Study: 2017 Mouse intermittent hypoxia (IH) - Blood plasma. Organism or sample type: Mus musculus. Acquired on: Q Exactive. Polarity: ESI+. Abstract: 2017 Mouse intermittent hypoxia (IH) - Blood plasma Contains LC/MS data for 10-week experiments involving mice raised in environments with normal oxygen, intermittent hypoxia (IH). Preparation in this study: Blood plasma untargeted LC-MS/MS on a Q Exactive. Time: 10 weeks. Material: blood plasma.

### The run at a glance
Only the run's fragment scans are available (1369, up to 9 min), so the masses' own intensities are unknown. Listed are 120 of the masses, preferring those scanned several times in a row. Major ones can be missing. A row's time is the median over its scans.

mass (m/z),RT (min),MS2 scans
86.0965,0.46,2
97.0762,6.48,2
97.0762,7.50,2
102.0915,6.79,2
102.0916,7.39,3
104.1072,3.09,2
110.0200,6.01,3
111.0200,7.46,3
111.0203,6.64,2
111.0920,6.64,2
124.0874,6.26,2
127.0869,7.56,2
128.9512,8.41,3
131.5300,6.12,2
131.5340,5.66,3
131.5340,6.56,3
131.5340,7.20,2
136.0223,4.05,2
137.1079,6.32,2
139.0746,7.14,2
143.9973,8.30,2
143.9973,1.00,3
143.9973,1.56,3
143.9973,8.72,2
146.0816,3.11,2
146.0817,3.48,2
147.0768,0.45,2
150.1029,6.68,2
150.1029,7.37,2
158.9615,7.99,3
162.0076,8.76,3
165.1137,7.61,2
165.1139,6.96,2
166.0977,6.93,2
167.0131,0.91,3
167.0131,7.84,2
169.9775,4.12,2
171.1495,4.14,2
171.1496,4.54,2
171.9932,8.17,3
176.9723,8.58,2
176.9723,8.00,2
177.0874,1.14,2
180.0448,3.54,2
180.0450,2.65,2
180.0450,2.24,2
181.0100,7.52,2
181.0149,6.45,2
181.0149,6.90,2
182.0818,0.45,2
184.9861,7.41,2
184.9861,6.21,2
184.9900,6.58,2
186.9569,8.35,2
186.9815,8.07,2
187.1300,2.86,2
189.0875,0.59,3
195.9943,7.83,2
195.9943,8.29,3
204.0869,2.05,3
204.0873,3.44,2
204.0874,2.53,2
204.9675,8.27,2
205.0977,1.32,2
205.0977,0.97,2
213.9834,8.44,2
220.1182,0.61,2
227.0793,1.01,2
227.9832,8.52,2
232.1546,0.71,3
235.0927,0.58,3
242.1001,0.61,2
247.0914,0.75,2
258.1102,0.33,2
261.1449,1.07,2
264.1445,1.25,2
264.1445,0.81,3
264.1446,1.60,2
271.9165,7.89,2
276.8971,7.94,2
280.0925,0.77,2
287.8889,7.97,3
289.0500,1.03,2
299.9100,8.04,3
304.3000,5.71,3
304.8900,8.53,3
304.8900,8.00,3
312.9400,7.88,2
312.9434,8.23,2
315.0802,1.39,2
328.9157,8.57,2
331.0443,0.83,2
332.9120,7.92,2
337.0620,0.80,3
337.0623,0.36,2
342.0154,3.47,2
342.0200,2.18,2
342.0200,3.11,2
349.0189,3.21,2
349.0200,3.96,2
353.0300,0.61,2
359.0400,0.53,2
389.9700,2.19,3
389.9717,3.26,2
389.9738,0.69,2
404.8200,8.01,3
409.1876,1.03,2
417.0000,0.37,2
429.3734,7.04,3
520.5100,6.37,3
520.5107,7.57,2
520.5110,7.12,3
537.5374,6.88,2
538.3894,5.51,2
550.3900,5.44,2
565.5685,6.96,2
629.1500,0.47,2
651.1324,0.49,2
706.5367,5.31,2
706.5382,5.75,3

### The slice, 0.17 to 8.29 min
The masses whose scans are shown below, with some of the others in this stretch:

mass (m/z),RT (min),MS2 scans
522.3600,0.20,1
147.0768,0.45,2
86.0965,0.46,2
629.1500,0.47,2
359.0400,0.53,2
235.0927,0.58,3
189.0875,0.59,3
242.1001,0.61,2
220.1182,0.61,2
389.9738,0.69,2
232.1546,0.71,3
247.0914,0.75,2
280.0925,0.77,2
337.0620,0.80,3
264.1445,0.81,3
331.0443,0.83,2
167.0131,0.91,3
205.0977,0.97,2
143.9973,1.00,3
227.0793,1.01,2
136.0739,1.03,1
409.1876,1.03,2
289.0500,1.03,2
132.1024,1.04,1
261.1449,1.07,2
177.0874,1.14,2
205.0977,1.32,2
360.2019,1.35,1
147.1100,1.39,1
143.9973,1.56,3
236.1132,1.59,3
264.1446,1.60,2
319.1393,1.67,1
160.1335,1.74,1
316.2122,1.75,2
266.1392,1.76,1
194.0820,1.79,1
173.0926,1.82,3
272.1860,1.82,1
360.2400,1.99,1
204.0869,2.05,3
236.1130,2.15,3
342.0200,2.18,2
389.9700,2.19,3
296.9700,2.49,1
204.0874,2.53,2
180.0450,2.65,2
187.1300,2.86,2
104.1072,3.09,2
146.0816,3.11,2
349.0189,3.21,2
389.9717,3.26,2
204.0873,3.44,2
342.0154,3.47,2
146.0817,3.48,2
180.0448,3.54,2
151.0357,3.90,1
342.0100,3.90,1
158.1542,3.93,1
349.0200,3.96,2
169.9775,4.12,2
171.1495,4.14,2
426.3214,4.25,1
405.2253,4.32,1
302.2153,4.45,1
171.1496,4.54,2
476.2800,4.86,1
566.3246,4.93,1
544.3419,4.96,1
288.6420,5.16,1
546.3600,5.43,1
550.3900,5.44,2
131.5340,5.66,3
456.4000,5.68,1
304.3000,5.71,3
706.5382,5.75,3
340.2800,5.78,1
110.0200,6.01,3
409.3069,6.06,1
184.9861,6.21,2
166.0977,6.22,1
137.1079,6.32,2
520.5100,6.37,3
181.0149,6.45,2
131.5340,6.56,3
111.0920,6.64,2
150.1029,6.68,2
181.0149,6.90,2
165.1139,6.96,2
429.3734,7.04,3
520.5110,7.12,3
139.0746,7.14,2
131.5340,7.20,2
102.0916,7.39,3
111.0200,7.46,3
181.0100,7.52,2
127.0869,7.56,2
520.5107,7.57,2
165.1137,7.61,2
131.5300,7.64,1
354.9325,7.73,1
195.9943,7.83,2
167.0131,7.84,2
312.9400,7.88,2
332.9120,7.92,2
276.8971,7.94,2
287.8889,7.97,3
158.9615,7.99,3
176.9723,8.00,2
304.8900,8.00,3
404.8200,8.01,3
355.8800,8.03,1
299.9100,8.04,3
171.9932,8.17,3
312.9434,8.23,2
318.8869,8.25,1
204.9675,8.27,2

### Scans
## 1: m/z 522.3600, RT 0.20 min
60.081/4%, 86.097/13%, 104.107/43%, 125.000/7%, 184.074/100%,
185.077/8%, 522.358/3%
Fragments with one fitting formula: 104.107 C5H14NO+, 86.097 C5H12N+. Commonly read as 104.107 (choline), though other structures fit.

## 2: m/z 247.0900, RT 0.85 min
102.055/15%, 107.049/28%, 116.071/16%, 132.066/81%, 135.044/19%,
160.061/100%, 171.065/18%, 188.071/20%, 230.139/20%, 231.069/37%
C9H15N2O6+; most likely C9H14N2O6 as [M+H]+. No structure assigned. Likely class: Carboxylic acids and derivatives.
Peak assignments:
171.065: C8H11O4+ (loss of CH4N2O2)
160.061: C6H10NO4+ (loss of C3H5NO2)
135.044: C8H7O2+
132.066: C5H10NO3+ (loss of C4H5NO3)
116.071: C5H10NO2+ (loss of C4H5NO4)
107.049: C7H7O+ (loss of C2H8N2O5)
102.055: C4H8NO2+ (loss of C5H7NO4)

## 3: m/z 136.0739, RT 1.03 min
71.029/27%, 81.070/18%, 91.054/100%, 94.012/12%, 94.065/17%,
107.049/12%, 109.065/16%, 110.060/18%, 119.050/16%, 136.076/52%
The ion is C8H10NO+.
Peak assignments:
136.076: C8H10NO+ precursor
119.050: C8H7O+ (loss of NH3)
110.060: C6H8NO+ (loss of C2H2)
109.065: C7H9O+ (loss of HCN)
107.049: C7H7O+ (loss of CH3N)
94.065: C6H8N+ (loss of C2H2O)
91.054: C7H7+ (loss of CH3NO)
81.070: C6H9+ (loss of C2HNO)

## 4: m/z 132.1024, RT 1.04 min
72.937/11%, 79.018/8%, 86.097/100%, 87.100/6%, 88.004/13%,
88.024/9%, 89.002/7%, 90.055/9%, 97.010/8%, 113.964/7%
C6H14NO2+; most likely C6H13NO2 as [M+H]+. No structure assigned. Likely class: Carboxylic acids and derivatives.
Chance of each structure for C6H13NO2 [M+H]+:
Leucine, CC(C)CC(N)C(=O)O: 0.07
Isoleucine, CCC(C)C(N)C(=O)O: 0.04
Norleucine, CCCCC(N)C(=O)O: 0.04
2-(propylamino)propanoic acid, CCCNC(C)C(=O)O: 0.04
something else: 0.81
Peak assignments:
90.055: C3H8NO2+ (loss of C3H6)
86.097: C5H12N+ (loss of CH2O2)

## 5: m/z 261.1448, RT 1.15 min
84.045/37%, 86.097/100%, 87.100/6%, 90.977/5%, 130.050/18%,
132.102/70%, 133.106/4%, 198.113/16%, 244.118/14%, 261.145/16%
C11H20N2O5, seen as [M+H]+. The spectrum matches gamma-Glutamylleucine, CC(C)CC(N=C(O)CCC(N)C(=O)O)C(=O)O (MSI level 2). Stereochemistry is not determined.
Peak assignments:
261.145: C11H21N2O5+ precursor
244.118: C11H18NO5+ (loss of NH3)
198.113: C10H16NO3+ (loss of CH5NO2)
132.102: C6H14NO2+ (loss of C5H7NO3)
130.050: C5H8NO3+ (loss of C6H13NO2)
86.097: C5H12N+ (loss of C6H9NO5)
84.045: C4H6NO+ (loss of C7H15NO4)

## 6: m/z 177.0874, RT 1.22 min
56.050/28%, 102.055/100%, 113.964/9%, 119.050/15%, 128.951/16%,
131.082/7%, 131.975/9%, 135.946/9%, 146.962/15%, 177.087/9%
C6H13N2O4+; most likely C6H12N2O4 as [M+H]+. No structure assigned.
Chance of each structure for C6H12N2O4 [M+H]+:
Ethylenediaminediacetic acid, O=C(O)CNCCNCC(=O)O: 0.45
2-amino-3-(carboxymethylamino)butanoic acid, CC(NCC(=O)O)C(N)C(=O)O: 0.25
2-amino-4-(2-aminoacetyl)oxybutanoic acid, NCC(=O)OCCC(N)C(=O)O: 0.06
something else: 0.24
Peak assignments:
177.087: C6H13N2O4+ precursor
131.082: C5H11N2O2+ (loss of CH2O2)
102.055: C4H8NO2+ (loss of C2H5NO2)
56.050: C3H6N+ (loss of C3H7NO4)

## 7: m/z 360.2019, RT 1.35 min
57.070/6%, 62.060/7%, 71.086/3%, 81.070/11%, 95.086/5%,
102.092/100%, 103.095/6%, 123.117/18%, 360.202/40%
C17H30NO7+; most likely C17H29NO7 as [M+H]+. No structure assigned.
Chance of each structure for C17H29NO7 [M+H]+:
CC1(C)CC(OC(=O)CC(CC(=O)O)C(=O)O)CC(C)(C)N1CCO (in silico): 0.13
something else: 0.87
Peak assignments:
360.202: C17H30NO7+ precursor
123.117: C9H15+
102.092: C5H12NO+
95.086: C7H11+
81.070: C6H9+
62.060: C2H8NO+
57.070: C4H9+

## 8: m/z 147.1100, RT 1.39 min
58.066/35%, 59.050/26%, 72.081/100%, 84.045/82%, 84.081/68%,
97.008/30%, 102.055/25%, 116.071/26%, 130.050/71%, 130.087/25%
The ion is C6H15N2O2+.
Peak assignments:
130.087: C6H12NO2+ (loss of NH3)
116.071: C5H10NO2+ (loss of CH5N)
102.055: C4H8NO2+ (loss of C2H7N)
84.081: C5H10N+ (loss of CH5NO2)
84.045: C4H6NO+
72.081: C4H10N+ (loss of C2H5NO2)
59.050: C3H7O+ (loss of C3H8N2O)
58.066: C3H8N+ (loss of C3H7NO2)

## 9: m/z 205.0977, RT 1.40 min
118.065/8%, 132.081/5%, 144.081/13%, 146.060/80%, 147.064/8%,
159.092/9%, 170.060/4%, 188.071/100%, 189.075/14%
Tryptophan, C11H12N2O2, [M+H]+, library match (level 2). SMILES OC(=O)C(N)Cc1c[nH]c2ccccc12 Alternative with the same formula: O=C(O)CNCc1c[nH]c2ccccc12.
Peak assignments:
188.071: C11H10NO2+ (loss of NH3)
170.060: C11H8NO+ (loss of H2O + NH3)
159.092: C10H11N2+ (loss of CH2O2)
146.060: C9H8NO+ (loss of C2H5NO)
144.081: C10H10N+ (loss of CH3NO2)
132.081: C9H10N+ (loss of C2H3NO2)
118.065: C8H8N+ (loss of C3H5NO2)

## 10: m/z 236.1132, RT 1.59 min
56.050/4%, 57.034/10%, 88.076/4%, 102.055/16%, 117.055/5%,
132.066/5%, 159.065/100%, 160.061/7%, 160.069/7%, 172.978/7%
C9H14O6, seen as [M+NH4]+; assigned to triacetin, CC(=O)OCC(COC(C)=O)OC(C)=O.
Chance of each structure for C9H14O6 [M+NH4]+:
triacetin, CC(=O)OCC(COC(C)=O)OC(C)=O: 0.91
something else: 0.09
Peak assignments:
160.061: C6H10NO4+ (loss of C3H8O2)
159.065: C7H11O4+ (loss of C2H7NO2)
117.055: C5H9O3+ (loss of C4H9NO3)
57.034: C3H5O+ (loss of C6H13NO5)

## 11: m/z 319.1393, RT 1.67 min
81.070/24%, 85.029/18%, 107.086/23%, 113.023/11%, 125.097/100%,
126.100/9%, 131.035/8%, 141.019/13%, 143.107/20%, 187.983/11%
The ion is C14H23O8+.
Peak assignments:
143.107: C8H15O2+ (loss of C6H8O6)
141.019: C6H5O4+ (loss of C8H18O4)
131.035: C5H7O4+ (loss of C9H16O4)
125.097: C8H13O+ (loss of C6H10O7)
113.023: C5H5O3+
107.086: C8H11+
85.029: C4H5O2+
81.070: C6H9+

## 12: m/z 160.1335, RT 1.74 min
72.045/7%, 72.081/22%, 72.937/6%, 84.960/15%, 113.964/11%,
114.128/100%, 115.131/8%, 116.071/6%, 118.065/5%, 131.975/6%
The ion is C8H18NO2+. Likely class: Carboxylic acids and derivatives.
Peak assignments:
116.071: C5H10NO2+ (loss of C3H8)
114.128: C7H16N+ (loss of CH2O2)
72.081: C4H10N+ (loss of C4H8O2)
72.045: C3H6NO+ (loss of C5H12O)

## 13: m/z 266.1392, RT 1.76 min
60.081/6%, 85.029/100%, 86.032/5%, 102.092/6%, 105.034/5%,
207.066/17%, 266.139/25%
[M]+, C14H20NO4, C[N+](C)(C)CC(CC(=O)O)OC(=O)c1ccccc1, Benzoyl-carnitine [level 2]. (Benzenoids > Benzene and substituted derivatives).
Peak assignments:
266.139: C14H20NO4+ precursor
207.066: C11H11O4+ (piece *CC(CC(=O)O)OC(=O)c1ccccc1)
105.034: C7H5O+ benzoyl
85.029: C4H5O2+ acylcarnitine marker
60.081: C3H10N+ protonated trimethylamine

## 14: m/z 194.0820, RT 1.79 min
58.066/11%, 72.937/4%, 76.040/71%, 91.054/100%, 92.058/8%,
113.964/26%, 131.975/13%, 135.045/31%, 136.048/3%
C10H11NO3, seen as [M+H]+; assigned to Phenylacetylglycine, O=C(O)CNC(=O)Cc1ccccc1.
Chance of each structure for C10H11NO3 [M+H]+:
Phenylacetylglycine, O=C(O)CNC(=O)Cc1ccccc1: 0.95
something else: 0.05
Peak assignments:
135.045: C8H7O2+ (loss of C2H5NO)
91.054: C7H7+ benzyl/tropylium
76.040: C2H6NO2+ (loss of C8H6O)
58.066: C3H8N+ (loss of C7H4O3)

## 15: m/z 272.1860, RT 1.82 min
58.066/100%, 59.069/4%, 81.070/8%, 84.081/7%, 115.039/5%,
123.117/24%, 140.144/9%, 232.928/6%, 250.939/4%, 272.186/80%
C14H26NO4+; most likely C14H25NO4 as [M+H]+. No structure assigned.
Chance of each structure for C14H25NO4 [M+H]+:
COC(=O)CCC(=O)OC1CC(C)(C)NC(C)(C)C1: 0.25
CC1(C)CC(OC(=O)CCCC(=O)O)CC(C)(C)N1: 0.23
CC(CC(=O)OC1CC(C)(C)NC(C)(C)C1)C(=O)O: 0.04
something else: 0.48
Peak assignments:
272.186: C14H26NO4+ precursor
140.144: C9H18N+ (loss of C5H8O4)
123.117: C9H15+ (loss of C5H11NO4)
115.039: C5H7O3+ (loss of C9H19NO)
84.081: C5H10N+ (loss of C9H16O4)
81.070: C6H9+ (loss of C8H17NO4)
58.066: C3H8N+

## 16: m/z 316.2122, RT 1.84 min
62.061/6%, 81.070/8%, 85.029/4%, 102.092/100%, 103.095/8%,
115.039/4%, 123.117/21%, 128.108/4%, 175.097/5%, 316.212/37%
C16H30NO5+; most likely C16H29NO5 as [M+H]+. No structure assigned. Likely class: Fatty Acyls.
Chance of each structure for C16H29NO5 [M+H]+:
COC(=O)CCC(=O)OCCN1C(C)(C)CC(O)CC1(C)C: 0.11
CC1(C)CC(OC(=O)CCCC(=O)O)CC(C)(C)N1CCO (in silico): 0.03
COC(=O)CCC(=O)OC1CC(C)(C)N(CCO)C(C)(C)C1 (in silico): 0.03
something else: 0.83
Peak assignments:
316.212: C16H30NO5+ precursor
175.097: C8H15O4+ (loss of C8H15NO)
123.117: C9H15+ (loss of C7H15NO5)
102.092: C5H12NO+
85.029: C4H5O2+
81.070: C6H9+
62.061: C2H8NO+

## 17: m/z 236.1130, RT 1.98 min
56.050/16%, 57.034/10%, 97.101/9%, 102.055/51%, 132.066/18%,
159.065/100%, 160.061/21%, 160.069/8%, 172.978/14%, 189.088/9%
The ion is C9H18NO6+.
Peak assignments:
160.061: C6H10NO4+ (loss of C3H8O2)
159.065: C7H11O4+ (loss of C2H7NO2)
97.101: C7H13+ (loss of C2H5NO6)
57.034: C3H5O+ (loss of C6H13NO5)

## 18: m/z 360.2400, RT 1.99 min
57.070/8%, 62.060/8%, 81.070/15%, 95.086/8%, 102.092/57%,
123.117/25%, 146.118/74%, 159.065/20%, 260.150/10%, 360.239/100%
C18H34NO6+; most likely C18H33NO6 as [M+H]+. No structure assigned.
Chance of each structure for C18H33NO6 [M+H]+:
COC(=O)CCC(=O)OC1CC(C)(C)N(OCC(C)(C)O)C(C)(C)C1: 0.04
CC(C)(O)CON1C(C)(C)CC(OC(=O)CCCC(=O)O)CC1(C)C: 0.03
CC1(C)CC(O)CC(C)(C)N1CCOCCOC(=O)CCCC(=O)O (in silico): 0.03
something else: 0.90
Peak assignments:
360.239: C18H34NO6+ precursor
260.150: C12H22NO5+ (loss of C6H12O)
159.065: C7H11O4+
146.118: C7H16NO2+
123.117: C9H15+
102.092: C5H12NO+
95.086: C7H11+
81.070: C6H9+
62.060: C2H8NO+
57.070: C4H9+

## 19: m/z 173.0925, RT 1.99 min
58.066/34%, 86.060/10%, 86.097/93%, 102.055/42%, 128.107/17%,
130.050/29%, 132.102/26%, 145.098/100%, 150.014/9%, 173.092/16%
C7H13N2O3+; most likely C7H12N2O3 as [M+H]+. No structure assigned.
Chance of each structure for C7H12N2O3 [M+H]+:
2-(4-methyl-2-oxopiperazin-1-yl)acetic acid, CN1CCN(CC(=O)O)C(=O)C1: 0.09
1,4-dimethyl-5-oxopiperazine-2-carboxylic acid, CN1CC(C(=O)O)N(C)CC1=O: 0.04
something else: 0.87
Peak assignments:
173.092: C7H13N2O3+ precursor
145.098: C6H13N2O2+ (loss of CO)
130.050: C5H8NO3+ (loss of C2H5N)
102.055: C4H8NO2+ (loss of C3H5NO)
86.097: C5H12N+ (loss of C2HNO3)
86.060: C4H8NO+ (loss of C3H5NO2)
58.066: C3H8N+ (loss of C4H5NO3)

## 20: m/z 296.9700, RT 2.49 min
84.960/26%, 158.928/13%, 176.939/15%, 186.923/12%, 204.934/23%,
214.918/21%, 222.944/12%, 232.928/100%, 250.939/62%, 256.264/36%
Reads as inorganic or metal-containing ion.

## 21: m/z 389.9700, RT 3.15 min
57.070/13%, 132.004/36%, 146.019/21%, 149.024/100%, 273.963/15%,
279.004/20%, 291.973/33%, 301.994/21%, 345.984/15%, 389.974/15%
Fragments with one fitting formula: 57.070 C4H9+.

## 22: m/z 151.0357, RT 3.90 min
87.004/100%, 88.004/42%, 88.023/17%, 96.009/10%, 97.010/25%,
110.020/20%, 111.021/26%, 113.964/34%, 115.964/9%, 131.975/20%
No confident match or formula.

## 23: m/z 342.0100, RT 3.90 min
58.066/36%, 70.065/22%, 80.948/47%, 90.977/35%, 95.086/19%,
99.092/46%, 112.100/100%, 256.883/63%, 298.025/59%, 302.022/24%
Fragments with one fitting formula: 99.092 C5H11N2+, 95.086 C7H11+, 70.065 C4H8N+, 58.066 C3H8N+. Commonly read as 70.065 (proline immonium), though other structures fit.

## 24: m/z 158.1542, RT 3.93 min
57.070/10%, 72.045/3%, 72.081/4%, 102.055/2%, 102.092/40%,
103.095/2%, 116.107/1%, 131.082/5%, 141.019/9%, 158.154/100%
C9H20NO+; most likely C9H19NO as [M+H]+. No structure assigned.
Peak assignments:
158.154: C9H20NO+ precursor
102.092: C5H12NO+ (loss of C4H8)
72.081: C4H10N+ (loss of C5H10O)
72.045: C3H6NO+ (loss of C6H14)
57.070: C4H9+ (loss of C5H11NO)

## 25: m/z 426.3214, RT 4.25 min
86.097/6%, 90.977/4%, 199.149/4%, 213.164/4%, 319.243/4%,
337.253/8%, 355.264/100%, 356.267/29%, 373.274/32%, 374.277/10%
The ion is C24H44NO5+. Likely class: Steroids and steroid derivatives.
Peak assignments:
373.274: C24H37O3+ (loss of 2 H2O + NH3)
355.264: C24H35O2+
337.253: C24H33O+

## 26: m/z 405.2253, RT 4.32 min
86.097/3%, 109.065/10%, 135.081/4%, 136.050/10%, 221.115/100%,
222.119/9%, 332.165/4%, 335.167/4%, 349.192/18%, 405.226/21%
The ion is C21H34NaO6+.
Chance of each structure for C21H34O6 [M+Na]+:
Dimeric dinactin, CCC1CC2CCC(O2)C(C)C(=O)OC(C)CC2CCC(O2)C(C)C(=O)O1: 0.07
CC=CC1CCC(C(C)C(=O)OC(CC)CC2CCC(C(C)C(=O)O)O2)O1 (in silico): 0.03
something else: 0.90
Peak assignments:
405.226: C21H34NaO6+ precursor
221.115: C11H18NaO3+ (loss of C10H16O3)
109.065: C7H9O+

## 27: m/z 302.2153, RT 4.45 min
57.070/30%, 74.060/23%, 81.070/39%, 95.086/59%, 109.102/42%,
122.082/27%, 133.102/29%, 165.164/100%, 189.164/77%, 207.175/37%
Tentative composition C16H32NO2S+.
Peak assignments:
207.175: C14H23O+
189.164: C14H21+
165.164: C12H21+ (loss of C4H11NO2S)
133.102: C10H13+
109.102: C8H13+ (loss of C8H19NO2S)
95.086: C7H11+
81.070: C6H9+
74.060: C3H8NO+
57.070: C4H9+

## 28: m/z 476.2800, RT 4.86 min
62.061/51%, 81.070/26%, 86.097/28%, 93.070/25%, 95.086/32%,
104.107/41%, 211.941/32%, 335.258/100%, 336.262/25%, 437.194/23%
The ion is C23H43NO7P+. Likely class: Glycerophospholipids. A better scan would help confirm this.
Peak assignments:
335.258: C21H35O3+ (loss of C2H8NO4P)
104.107: C5H14NO+
95.086: C7H11+
93.070: C7H9+
86.097: C5H12N+
81.070: C6H9+
62.061: C2H8NO+

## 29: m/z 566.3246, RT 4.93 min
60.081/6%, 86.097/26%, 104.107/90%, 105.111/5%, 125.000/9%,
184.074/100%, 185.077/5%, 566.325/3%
The ion is C28H50NNaO7P+. Likely class: Glycerophospholipids.
Peak assignments:
566.325: C28H50NNaO7P+ precursor
104.107: C5H14NO+
86.097: C5H12N+
60.081: C3H10N+

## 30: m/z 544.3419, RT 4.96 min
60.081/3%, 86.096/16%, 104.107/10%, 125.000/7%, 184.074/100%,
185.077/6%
LPC 20:4, C28H50NO7P, [M+H]+; lysophosphatidylcholine by its class-specific fragments. The chain is known only by its carbons and double bonds.
Peak assignments:
184.074: C5H15NO4P+
125.000: C2H6O4P+
104.107: C5H14NO+
86.096: C5H12N+

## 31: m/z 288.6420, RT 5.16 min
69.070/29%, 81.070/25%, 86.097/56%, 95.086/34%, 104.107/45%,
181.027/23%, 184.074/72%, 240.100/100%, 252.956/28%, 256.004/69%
Fragments with one fitting formula: 86.097 C5H12N+, 81.070 C6H9+, 69.070 C5H9+.

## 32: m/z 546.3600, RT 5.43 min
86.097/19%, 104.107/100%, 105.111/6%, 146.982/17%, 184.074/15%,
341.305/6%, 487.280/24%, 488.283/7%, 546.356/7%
Fragments with one fitting formula: 104.107 C5H14NO+, 86.097 C5H12N+. Commonly read as 104.107 (choline), though other structures fit.

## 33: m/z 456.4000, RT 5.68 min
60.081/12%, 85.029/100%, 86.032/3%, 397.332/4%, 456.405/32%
Fragments with one fitting formula: 85.029 C4H5O2+, 60.081 C3H10N+. Commonly read as 85.029 (the acylcarnitine marker), though other structures fit.

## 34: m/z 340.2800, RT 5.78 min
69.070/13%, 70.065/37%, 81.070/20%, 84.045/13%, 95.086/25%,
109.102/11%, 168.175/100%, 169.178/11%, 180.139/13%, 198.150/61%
Fragments with one fitting formula: 168.175 C11H22N+, 109.102 C8H13+, 95.086 C7H11+, 84.045 C4H6NO+, 81.070 C6H9+, 70.065 C4H8N+, 69.070 C5H9+. Commonly read as 70.065 (proline immonium), though other structures fit.

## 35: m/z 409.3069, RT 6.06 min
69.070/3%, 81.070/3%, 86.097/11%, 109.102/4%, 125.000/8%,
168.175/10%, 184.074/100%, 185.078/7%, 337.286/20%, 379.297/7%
Fragments with one fitting formula: 168.175 C11H22N+, 86.097 C5H12N+.

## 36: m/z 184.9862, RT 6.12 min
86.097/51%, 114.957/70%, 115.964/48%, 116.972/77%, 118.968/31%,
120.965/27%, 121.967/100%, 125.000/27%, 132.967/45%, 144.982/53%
Reads as inorganic or metal-containing ion.

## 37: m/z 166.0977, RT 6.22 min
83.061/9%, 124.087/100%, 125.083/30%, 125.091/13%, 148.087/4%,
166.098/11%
C8H12N3O+; most likely C8H11N3O as [M+H]+. No structure assigned.
Chance of each structure for C8H11N3O [M+H]+:
N-(2,5-dimethylpyrimidin-4-yl)acetamide, CC(=O)Nc1nc(C)ncc1C (in silico): 0.09
CC(=O)Nc1cnc(C)nc1C (in silico): 0.04
CC(=O)Nc1nc(C)cnc1C (in silico): 0.04
something else: 0.83
Peak assignments:
166.098: C8H12N3O+ precursor
148.087: C8H10N3+ (loss of H2O)
124.087: C6H10N3+ (loss of C2H2O)
83.061: C4H7N2+ (loss of C4H5NO)

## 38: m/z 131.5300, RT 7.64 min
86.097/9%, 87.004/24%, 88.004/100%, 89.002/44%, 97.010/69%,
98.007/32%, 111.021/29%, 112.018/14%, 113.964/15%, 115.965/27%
No confident match or formula.

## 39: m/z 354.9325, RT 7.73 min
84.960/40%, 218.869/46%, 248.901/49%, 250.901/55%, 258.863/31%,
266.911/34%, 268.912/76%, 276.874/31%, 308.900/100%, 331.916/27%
Reads as inorganic or metal-containing ion.

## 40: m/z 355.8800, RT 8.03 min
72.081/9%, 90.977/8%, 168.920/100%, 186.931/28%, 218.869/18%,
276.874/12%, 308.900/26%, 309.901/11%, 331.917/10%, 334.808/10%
Reads as inorganic or metal-containing ion.

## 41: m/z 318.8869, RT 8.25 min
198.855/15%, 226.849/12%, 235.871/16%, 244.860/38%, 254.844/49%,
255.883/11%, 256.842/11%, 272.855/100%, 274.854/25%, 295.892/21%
Reads as inorganic or metal-containing ion.

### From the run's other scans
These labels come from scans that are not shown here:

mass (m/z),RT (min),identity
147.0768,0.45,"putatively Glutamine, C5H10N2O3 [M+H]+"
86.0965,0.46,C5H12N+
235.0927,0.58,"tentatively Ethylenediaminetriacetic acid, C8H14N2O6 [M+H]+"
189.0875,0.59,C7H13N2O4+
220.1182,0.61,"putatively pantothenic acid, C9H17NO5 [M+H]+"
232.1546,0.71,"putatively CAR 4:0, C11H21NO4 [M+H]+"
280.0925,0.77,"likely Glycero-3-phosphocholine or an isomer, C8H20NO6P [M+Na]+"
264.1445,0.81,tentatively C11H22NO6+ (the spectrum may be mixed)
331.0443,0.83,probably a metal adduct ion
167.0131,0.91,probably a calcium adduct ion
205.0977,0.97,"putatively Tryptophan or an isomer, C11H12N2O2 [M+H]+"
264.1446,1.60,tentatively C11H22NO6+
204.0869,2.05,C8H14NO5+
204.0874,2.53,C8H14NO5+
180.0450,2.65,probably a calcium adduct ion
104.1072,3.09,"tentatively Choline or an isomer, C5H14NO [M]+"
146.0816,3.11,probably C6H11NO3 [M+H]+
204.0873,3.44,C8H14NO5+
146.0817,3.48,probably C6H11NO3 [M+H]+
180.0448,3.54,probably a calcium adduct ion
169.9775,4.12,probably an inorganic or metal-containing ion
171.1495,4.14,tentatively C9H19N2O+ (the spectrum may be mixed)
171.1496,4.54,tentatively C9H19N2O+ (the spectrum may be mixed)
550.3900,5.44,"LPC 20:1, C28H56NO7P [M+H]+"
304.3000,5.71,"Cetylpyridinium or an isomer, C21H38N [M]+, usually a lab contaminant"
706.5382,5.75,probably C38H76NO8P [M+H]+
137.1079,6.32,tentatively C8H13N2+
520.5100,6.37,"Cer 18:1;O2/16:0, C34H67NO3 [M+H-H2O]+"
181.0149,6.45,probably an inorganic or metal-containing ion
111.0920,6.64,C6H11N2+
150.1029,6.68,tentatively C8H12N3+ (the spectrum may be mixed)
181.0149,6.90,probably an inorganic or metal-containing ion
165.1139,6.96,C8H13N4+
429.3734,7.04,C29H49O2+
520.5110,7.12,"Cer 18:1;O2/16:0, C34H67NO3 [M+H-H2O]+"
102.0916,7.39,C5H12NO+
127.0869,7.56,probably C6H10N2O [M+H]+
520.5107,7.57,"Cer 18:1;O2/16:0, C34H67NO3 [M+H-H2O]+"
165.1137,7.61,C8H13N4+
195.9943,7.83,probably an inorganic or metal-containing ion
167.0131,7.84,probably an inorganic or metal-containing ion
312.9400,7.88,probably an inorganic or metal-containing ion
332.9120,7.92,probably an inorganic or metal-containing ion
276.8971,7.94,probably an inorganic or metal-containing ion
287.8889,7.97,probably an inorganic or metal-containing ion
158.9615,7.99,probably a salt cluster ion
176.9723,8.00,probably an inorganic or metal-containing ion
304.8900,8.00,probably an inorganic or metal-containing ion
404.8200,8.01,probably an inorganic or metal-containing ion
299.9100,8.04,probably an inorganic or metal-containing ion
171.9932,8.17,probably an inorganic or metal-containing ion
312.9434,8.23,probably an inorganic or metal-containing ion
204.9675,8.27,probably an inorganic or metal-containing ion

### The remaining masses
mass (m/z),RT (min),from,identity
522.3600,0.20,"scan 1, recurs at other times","unknown (perhaps background, or a peak's tail)"
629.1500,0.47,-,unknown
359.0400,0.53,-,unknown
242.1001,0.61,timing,probably [M+Na]+ of the molecule that gives 220.1182 (putatively pantothenic acid)
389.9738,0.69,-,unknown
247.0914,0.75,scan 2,probably C9H14N2O6 [M+H]+
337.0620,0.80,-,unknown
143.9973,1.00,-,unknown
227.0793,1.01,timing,probably [M+Na]+ of the molecule that gives 205.0977 (putatively Tryptophan or an isomer)
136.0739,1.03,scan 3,C8H10NO+
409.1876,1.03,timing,probably [2M+H]+ of the molecule that gives 205.0977 (putatively Tryptophan or an isomer)
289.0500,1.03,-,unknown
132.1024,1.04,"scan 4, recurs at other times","probably C6H13NO2 [M+H]+ (perhaps background, or a peak's tail)"
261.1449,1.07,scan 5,"putatively gamma-Glutamylleucine or an isomer, C11H20N2O5 [M+H]+"
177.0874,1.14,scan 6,probably C6H12N2O4 [M+H]+
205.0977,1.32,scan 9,"putatively Tryptophan or an isomer, C11H12N2O2 [M+H]+"
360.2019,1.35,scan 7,probably C17H29NO7 [M+H]+
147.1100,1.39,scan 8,C6H15N2O2+
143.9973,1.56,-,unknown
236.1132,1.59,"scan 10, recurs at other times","triacetin, C9H14O6 [M+NH4]+ (perhaps background, or a peak's tail)"
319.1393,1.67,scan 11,C14H23O8+
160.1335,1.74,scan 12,C8H18NO2+
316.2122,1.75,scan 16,probably C16H29NO5 [M+H]+
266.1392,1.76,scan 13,"putatively Benzoyl-carnitine, C14H20NO4 [M]+"
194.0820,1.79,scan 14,"Phenylacetylglycine, C10H11NO3 [M+H]+"
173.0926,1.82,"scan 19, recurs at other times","probably C7H12N2O3 [M+H]+ (perhaps background, or a peak's tail)"
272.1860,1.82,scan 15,probably C14H25NO4 [M+H]+
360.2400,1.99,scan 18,probably C18H33NO6 [M+H]+
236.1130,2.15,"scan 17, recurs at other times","C9H18NO6+ (perhaps background, or a peak's tail)"
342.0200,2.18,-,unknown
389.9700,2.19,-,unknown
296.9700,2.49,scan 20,probably an inorganic or metal-containing ion
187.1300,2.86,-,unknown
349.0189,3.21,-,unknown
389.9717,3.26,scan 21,unknown
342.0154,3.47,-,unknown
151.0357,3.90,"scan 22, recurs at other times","unknown (perhaps background, or a peak's tail)"
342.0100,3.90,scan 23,unknown
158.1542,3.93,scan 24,probably C9H19NO [M+H]+
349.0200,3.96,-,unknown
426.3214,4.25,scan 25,C24H44NO5+
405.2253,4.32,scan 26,C21H34NaO6+
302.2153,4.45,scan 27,tentatively C16H32NO2S+
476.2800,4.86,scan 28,probably C23H43NO7P+
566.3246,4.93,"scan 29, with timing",probably [M+Na]+ of the molecule that gives 544.3419 (LPC 20:4)
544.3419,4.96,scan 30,"LPC 20:4, C28H50NO7P [M+H]+"
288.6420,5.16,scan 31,unknown
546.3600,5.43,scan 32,unknown
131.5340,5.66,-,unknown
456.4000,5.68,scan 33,unknown
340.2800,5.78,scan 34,unknown
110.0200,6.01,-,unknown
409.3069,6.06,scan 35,unknown
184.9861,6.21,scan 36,probably an inorganic or metal-containing ion
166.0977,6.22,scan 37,probably C8H11N3O [M+H]+
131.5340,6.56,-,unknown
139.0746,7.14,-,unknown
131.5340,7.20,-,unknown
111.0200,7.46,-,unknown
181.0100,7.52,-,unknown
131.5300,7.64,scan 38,unknown
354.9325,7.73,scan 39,probably an inorganic or metal-containing ion
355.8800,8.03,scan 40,probably an inorganic or metal-containing ion
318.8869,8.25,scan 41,probably an inorganic or metal-containing ion

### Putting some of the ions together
- At 0.61 min, 2 masses probably come from one molecule, putatively pantothenic acid (C9H17NO5): 220.1182 [M+H]+ and 242.1001 [M+Na]+.
- At 0.97 min, 3 masses probably come from one molecule, putatively Tryptophan or an isomer (C11H12N2O2): 205.0977 [M+H]+, 227.0793 [M+Na]+ and 409.1876 [2M+H]+.
- At 4.96 min, 2 masses probably come from one molecule, LPC 20:4 (C28H50NO7P): 544.3419 [M+H]+ and 566.3246 [M+Na]+.